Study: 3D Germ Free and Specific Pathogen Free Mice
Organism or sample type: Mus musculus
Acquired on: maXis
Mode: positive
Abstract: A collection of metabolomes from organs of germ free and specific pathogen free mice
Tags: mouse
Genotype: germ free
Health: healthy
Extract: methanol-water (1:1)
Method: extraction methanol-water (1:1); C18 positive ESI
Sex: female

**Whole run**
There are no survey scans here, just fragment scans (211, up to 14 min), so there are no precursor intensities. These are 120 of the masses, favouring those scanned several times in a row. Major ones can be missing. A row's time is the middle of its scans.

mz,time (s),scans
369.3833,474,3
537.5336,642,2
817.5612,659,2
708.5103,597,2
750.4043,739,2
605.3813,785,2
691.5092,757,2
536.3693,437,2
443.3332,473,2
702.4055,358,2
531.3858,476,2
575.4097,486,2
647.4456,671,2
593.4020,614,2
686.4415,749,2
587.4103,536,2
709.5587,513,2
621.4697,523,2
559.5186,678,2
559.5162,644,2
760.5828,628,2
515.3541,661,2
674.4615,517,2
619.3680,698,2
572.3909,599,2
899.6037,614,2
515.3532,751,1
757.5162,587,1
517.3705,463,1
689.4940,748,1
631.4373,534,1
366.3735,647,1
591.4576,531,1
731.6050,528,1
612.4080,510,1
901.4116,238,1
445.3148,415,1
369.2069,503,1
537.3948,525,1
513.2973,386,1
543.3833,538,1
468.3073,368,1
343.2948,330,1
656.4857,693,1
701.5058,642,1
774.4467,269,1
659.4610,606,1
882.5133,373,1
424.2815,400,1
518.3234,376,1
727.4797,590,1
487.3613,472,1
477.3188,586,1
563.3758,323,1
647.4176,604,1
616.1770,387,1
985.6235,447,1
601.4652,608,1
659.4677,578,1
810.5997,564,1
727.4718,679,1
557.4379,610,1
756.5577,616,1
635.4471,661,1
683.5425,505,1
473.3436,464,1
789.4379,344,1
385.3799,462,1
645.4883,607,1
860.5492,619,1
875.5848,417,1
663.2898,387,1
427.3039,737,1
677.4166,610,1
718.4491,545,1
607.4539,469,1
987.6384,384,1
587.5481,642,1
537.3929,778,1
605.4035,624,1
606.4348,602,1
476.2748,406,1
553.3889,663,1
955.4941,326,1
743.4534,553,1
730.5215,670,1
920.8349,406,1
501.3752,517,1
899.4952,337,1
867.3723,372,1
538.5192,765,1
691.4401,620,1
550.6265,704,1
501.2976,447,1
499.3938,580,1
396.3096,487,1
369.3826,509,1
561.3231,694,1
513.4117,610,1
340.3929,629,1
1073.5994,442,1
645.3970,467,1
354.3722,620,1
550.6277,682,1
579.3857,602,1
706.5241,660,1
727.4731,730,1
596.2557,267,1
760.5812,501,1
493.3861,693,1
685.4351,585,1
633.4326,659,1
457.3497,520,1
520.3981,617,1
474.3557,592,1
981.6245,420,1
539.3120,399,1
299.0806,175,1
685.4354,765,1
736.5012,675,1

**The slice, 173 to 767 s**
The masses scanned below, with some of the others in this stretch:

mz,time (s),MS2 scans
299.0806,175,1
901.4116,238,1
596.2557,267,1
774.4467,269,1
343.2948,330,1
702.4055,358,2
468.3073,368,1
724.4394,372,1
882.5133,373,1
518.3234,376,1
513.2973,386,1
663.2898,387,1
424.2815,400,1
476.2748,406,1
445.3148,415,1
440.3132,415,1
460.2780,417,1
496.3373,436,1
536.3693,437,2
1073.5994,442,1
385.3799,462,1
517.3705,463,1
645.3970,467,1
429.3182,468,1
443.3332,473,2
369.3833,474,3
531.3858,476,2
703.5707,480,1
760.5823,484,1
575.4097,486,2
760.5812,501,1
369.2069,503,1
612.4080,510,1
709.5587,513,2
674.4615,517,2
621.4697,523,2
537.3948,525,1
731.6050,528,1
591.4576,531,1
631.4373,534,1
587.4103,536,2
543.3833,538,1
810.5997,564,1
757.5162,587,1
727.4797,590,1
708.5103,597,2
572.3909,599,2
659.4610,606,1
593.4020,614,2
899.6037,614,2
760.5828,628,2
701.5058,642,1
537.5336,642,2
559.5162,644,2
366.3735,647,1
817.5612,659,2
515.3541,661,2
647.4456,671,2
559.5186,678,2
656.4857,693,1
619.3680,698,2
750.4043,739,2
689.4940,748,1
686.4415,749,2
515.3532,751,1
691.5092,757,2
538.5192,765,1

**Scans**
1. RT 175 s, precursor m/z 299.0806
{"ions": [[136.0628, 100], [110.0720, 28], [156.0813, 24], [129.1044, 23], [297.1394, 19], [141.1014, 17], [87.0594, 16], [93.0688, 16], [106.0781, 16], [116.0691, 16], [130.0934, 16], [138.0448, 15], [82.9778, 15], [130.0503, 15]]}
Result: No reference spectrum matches. Candidate ion formulas, none certain: C11H15N4O4S+, score 0.10. Low-mass fragments fit 156.0813 C11H10N+, 130.0503 C5H8NO3+.

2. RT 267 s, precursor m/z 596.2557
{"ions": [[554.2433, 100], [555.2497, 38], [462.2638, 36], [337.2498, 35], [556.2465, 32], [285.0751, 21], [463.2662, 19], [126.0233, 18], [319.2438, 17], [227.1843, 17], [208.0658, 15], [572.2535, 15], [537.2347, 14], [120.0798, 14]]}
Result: Ion formula probably C26H46NO10S2+. Likely class: Steroids and steroid derivatives.
Structure candidates for C26H45NO10S2 [M+H]+, most likely first:
  3-Sulfocholyltaurine, CC(CCC(=O)NCCS(=O)(=O)O)C1CCC2C3C(O)CC4CC(OS(=O)(=O)O)CCC4(C)C3CC(O)C12C: 0.15
  CC(CCC(=O)NCCS(=O)(=O)O)C1CCC2C3C(OS(=O)(=O)O)C(O)C4CC(O)CCC4(C)C3CCC12C: 0.04
  other: 0.81
Peaks:
  m/z 120.0798 C8H10N+
  m/z 554.2433 C24H44NO9S2+ loss of C2H2O

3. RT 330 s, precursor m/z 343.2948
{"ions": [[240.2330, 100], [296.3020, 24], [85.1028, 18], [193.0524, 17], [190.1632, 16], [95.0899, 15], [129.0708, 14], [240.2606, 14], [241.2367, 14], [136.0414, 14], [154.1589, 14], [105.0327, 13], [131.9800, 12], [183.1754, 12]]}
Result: Composition C19H39N2O3+; not identified further. Much of the strong signal is not assigned to this ion.

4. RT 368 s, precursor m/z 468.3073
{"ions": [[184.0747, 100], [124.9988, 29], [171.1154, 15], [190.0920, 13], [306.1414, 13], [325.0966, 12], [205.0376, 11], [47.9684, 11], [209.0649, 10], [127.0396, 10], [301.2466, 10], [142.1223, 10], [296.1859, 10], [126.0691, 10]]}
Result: Ion formula probably C22H47NO7P+. Likely class: Glycerophospholipids.
Peaks:
  m/z 124.9988 C2H6O4P+
  m/z 127.0396 C6H7O3+
  m/z 142.1223 C8H16NO+
  m/z 184.0747 C12H10NO+

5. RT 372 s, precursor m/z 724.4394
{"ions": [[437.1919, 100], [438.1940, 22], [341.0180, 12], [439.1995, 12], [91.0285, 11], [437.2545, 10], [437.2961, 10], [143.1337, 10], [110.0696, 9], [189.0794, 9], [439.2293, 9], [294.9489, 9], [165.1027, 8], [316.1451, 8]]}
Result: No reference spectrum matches. Formula: undetermined. Low-mass fragments fit 91.0285 C5H3N2+.

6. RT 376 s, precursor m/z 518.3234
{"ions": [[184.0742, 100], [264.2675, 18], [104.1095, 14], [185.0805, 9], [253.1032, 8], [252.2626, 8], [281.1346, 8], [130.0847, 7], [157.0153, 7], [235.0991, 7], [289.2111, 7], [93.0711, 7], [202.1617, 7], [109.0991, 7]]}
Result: A weak lead: LPC 18:3, C26H48NO7P, [M+H]+.
Peaks:
  m/z 184.0742 C5H15NO4P+
  m/z 264.2675 C18H34N+

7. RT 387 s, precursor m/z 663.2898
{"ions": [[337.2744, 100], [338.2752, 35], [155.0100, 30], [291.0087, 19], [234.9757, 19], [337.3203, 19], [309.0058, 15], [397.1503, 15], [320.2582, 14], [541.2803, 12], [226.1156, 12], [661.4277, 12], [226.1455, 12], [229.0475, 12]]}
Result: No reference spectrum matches. Formula: undetermined.

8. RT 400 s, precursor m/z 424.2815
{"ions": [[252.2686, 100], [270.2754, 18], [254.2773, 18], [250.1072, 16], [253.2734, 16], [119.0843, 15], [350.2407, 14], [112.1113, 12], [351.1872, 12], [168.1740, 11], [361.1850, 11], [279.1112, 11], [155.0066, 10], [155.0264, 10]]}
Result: Probably LPE O-15:1, C20H42NO6P, as [M+H]+.

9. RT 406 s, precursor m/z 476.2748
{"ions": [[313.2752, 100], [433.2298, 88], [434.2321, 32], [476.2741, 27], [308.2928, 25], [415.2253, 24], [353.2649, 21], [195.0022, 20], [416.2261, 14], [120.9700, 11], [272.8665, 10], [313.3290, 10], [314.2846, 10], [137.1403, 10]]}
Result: A weak lead: LPE 16:0, C21H44NO7P, [M+Na]+.

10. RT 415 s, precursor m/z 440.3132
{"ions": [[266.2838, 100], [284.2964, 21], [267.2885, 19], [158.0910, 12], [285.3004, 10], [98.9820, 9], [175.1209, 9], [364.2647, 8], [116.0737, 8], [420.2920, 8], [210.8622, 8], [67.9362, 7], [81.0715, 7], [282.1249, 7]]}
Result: Ion formula probably C21H47NO6P+.
Peaks:
  m/z 266.2838 C18H36N+
  m/z 284.2964 C18H38NO+ loss of C3H9O5P

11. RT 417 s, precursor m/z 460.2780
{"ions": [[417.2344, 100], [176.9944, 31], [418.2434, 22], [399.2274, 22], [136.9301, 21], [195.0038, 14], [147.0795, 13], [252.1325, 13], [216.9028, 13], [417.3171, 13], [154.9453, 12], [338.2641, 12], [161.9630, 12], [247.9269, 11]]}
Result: Ion formula probably C21H44NNaO6P+.

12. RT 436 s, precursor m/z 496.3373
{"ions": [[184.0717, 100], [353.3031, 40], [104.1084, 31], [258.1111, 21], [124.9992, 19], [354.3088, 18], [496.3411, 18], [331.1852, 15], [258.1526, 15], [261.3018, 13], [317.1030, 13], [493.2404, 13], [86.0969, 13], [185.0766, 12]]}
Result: Level 3: LPC 16:0 | C24H50NO7P | [M+H]+.
Peaks:
  m/z 86.0969 C5H12N+
  m/z 124.9992 C2H6O4P+
  m/z 353.3031 C22H41O3+
  m/z 496.3411 C24H51NO7P+ precursor

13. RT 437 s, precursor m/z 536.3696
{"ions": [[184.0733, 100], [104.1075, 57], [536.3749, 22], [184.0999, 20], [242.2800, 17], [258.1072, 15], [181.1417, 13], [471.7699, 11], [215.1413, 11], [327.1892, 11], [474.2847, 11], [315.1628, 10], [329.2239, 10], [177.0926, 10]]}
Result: LPC 19:1, C27H54NO7P, [M+H]+; lysophosphatidylcholine by its class-specific fragments. Double-bond position and branching are not determined.
Peaks:
  m/z 104.1075 C5H14NO+
  m/z 184.0733 C5H15NO4P+
  m/z 329.2239 C18H34O3P+
  m/z 536.3749 C27H55NO7P+ precursor

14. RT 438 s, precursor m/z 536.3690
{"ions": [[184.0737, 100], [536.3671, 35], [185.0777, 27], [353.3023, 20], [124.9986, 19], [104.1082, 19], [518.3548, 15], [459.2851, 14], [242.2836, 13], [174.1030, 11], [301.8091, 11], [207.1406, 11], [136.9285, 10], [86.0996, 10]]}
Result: Level 3: LPC 19:1 | C27H54NO7P | [M+H]+. The chain is known only by its carbons and double bonds.
Peaks:
  m/z 174.1030 C12H14O+•
  m/z 184.0737 C5H15NO4P+
  m/z 242.2836 C16H36N+
  m/z 459.2851 C24H44O6P+
  m/z 536.3671 C27H55NO7P+ precursor

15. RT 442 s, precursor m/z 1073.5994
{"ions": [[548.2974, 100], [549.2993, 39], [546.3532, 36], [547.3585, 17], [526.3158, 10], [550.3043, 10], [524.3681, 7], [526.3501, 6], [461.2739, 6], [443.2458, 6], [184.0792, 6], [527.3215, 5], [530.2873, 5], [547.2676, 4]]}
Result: Composition C48H96N2NaO18P2+; not identified further. Another ion of the same compound would help confirm this. Much of the strong signal is not assigned to this ion.

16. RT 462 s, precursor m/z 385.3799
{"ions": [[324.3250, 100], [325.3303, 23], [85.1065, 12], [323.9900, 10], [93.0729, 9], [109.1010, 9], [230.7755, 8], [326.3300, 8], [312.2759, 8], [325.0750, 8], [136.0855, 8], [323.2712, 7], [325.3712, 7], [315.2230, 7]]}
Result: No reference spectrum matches. Candidate ion formulas, none certain: C23H49N2O2+, score 0.11. Low-mass fragments fit 109.1010 C8H13+.

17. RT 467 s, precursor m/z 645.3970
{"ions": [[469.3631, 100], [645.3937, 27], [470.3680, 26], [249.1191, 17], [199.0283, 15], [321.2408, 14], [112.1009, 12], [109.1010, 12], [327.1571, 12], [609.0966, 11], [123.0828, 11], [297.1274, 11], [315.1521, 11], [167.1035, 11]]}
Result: Ion formula probably C35H58NaO9+.
Peaks:
  m/z 109.1010 C8H13+
  m/z 167.1035 C8H16NaO2+
  m/z 297.1274 C22H17O+
  m/z 469.3631 C29H50NaO3+ loss of C6H8O6
  m/z 645.3937 C35H58NaO9+ precursor

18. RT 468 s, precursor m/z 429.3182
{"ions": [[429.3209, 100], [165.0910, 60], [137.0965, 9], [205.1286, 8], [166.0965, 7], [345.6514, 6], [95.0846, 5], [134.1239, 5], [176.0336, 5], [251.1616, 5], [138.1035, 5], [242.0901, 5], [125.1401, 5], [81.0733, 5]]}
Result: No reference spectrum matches. Formula: undetermined. Low-mass fragments fit 137.0965 C9H13O+, 95.0846 C7H11+.

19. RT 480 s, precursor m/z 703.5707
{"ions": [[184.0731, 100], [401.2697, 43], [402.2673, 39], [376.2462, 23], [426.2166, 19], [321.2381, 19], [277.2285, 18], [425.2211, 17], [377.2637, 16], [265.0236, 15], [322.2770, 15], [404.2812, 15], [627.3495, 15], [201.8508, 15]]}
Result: sphingomyelin; SM 34:1;O2; C39H79N2O6P; [M+H]+. Sum composition; the individual chains are not resolved.
Peaks:
  m/z 184.0731 C5H15NO4P+

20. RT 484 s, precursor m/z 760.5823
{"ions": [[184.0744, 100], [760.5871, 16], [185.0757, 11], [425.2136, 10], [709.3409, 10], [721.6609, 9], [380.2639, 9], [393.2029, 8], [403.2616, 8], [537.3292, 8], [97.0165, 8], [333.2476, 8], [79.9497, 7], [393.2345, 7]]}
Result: Fragments are those of a phosphatidylcholine. Mass fits PC 34:1, C42H82NO8P, as [M+H]+. Only the total of carbons and double bonds is known.
Peaks:
  m/z 184.0744 C5H15NO4P+
  m/z 393.2029 C18H34O7P+
  m/z 760.5871 C42H83NO8P+ precursor

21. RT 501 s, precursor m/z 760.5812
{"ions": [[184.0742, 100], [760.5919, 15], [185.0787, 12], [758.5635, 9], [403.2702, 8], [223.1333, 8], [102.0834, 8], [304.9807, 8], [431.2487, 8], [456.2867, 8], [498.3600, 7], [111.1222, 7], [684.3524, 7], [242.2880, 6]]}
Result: phosphatidylcholine; PC 34:1; C42H82NO8P; [M+H]+. Only the total of carbons and double bonds is known.
Peaks:
  m/z 184.0742 C5H15NO4P+
  m/z 223.1333 C13H19O3+
  m/z 760.5919 C42H83NO8P+ precursor

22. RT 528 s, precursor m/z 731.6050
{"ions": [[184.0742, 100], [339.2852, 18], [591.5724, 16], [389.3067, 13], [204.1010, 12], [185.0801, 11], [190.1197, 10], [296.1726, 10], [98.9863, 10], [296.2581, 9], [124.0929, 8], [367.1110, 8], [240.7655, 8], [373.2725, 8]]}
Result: [M+H]+ of SM 36:1;O2, C41H83N2O6P (rule-based lipid annotation).
Peaks:
  m/z 184.0742 C5H15NO4P+
  m/z 204.1010 C12H14NO2+
  m/z 296.2581 C18H34NO2+
  m/z 373.2725 C24H37O3+

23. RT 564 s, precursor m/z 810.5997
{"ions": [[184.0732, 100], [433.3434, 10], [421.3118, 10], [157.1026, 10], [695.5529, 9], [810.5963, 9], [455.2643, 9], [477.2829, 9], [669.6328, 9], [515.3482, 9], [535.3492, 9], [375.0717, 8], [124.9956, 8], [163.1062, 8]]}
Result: Fragments are those of a phosphatidylcholine. Mass fits PC 38:4, C46H84NO8P, as [M+H]+.
Peaks:
  m/z 184.0732 C5H15NO4P+
  m/z 421.3118 C29H41O2+
  m/z 433.3434 C24H50O4P+
  m/z 515.3482 C28H52O6P+
  m/z 695.5529 C45H76O3P+
  m/z 810.5963 C46H85NO8P+ precursor

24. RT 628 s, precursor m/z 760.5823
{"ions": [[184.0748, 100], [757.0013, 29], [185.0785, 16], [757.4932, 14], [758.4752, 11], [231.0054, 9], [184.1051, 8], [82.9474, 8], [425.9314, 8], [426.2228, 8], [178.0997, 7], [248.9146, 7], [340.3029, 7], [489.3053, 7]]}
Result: Fragments are those of a phosphatidylcholine. Mass fits PC 34:1, C42H82NO8P, as [M+H]+.
Peaks:
  m/z 184.0748 C12H10NO+
  m/z 231.0054 C8H8O6P+
  m/z 426.2228 C18H37NO8P+

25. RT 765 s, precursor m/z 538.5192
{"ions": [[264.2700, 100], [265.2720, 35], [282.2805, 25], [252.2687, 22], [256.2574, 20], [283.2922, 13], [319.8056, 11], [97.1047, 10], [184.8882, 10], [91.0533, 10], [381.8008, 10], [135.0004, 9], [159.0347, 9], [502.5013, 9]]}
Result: [M+H]+ of Cer 18:1;O2/16:0, C34H67NO3 (rule-based lipid annotation).
Peaks:
  m/z 91.0533 C7H7+
  m/z 252.2687 C17H34N+
  m/z 264.2700 C18H34N+
  m/z 282.2805 C18H36NO+
  m/z 502.5013 C34H64NO+ loss of 2 H2O

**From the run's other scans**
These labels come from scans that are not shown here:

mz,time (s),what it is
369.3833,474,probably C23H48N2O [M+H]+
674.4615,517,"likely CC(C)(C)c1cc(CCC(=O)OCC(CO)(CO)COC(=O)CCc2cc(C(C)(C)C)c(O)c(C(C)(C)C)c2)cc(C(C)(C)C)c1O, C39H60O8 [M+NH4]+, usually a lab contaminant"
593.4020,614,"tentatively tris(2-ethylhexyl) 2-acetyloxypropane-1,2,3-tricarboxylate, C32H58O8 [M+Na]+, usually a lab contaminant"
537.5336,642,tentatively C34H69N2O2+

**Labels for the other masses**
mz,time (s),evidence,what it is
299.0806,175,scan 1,unknown
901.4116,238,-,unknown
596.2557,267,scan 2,tentatively C26H46NO10S2+
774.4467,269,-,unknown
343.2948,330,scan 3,probably C19H39N2O3+ (the spectrum may be mixed)
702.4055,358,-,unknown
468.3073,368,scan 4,tentatively C22H47NO7P+
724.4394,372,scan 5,unknown
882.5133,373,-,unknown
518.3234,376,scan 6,"tentatively LPC 18:3, C26H48NO7P [M+H]+"
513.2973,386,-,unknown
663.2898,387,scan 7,unknown
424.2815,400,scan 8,"likely LPE O-15:1, C20H42NO6P [M+H]+"
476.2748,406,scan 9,"tentatively LPE 16:0, C21H44NO7P [M+Na]+"
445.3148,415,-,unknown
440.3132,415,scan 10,tentatively C21H47NO6P+
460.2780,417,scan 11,tentatively C21H44NNaO6P+
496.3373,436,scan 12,"LPC 16:0, C24H50NO7P [M+H]+"
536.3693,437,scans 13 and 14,"LPC 19:1, C27H54NO7P [M+H]+"
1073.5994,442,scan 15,probably C48H96N2NaO18P2+ (the spectrum may be mixed)
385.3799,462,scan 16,unknown
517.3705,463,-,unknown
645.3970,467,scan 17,tentatively C35H58NaO9+
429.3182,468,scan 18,unknown
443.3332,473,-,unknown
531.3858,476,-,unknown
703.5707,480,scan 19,"SM 34:1;O2, C39H79N2O6P [M+H]+"
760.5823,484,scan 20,"PC 34:1, C42H82NO8P [M+H]+"
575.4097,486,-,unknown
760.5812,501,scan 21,"PC 34:1, C42H82NO8P [M+H]+"
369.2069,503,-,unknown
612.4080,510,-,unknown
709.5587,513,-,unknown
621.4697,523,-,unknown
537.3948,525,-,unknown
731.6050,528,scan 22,"SM 36:1;O2, C41H83N2O6P [M+H]+"
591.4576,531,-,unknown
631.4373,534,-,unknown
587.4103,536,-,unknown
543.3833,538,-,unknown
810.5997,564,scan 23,"PC 38:4, C46H84NO8P [M+H]+"
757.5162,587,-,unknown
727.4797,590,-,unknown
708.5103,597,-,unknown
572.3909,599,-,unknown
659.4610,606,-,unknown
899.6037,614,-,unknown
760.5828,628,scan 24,"PC 34:1, C42H82NO8P [M+H]+"
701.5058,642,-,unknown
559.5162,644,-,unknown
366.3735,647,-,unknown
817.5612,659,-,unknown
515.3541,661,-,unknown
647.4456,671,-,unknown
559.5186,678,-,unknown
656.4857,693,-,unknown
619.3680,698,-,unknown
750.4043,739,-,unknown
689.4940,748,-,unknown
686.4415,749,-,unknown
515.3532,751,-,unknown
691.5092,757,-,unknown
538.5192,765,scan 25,"Cer 18:1;O2/16:0, C34H67NO3 [M+H]+"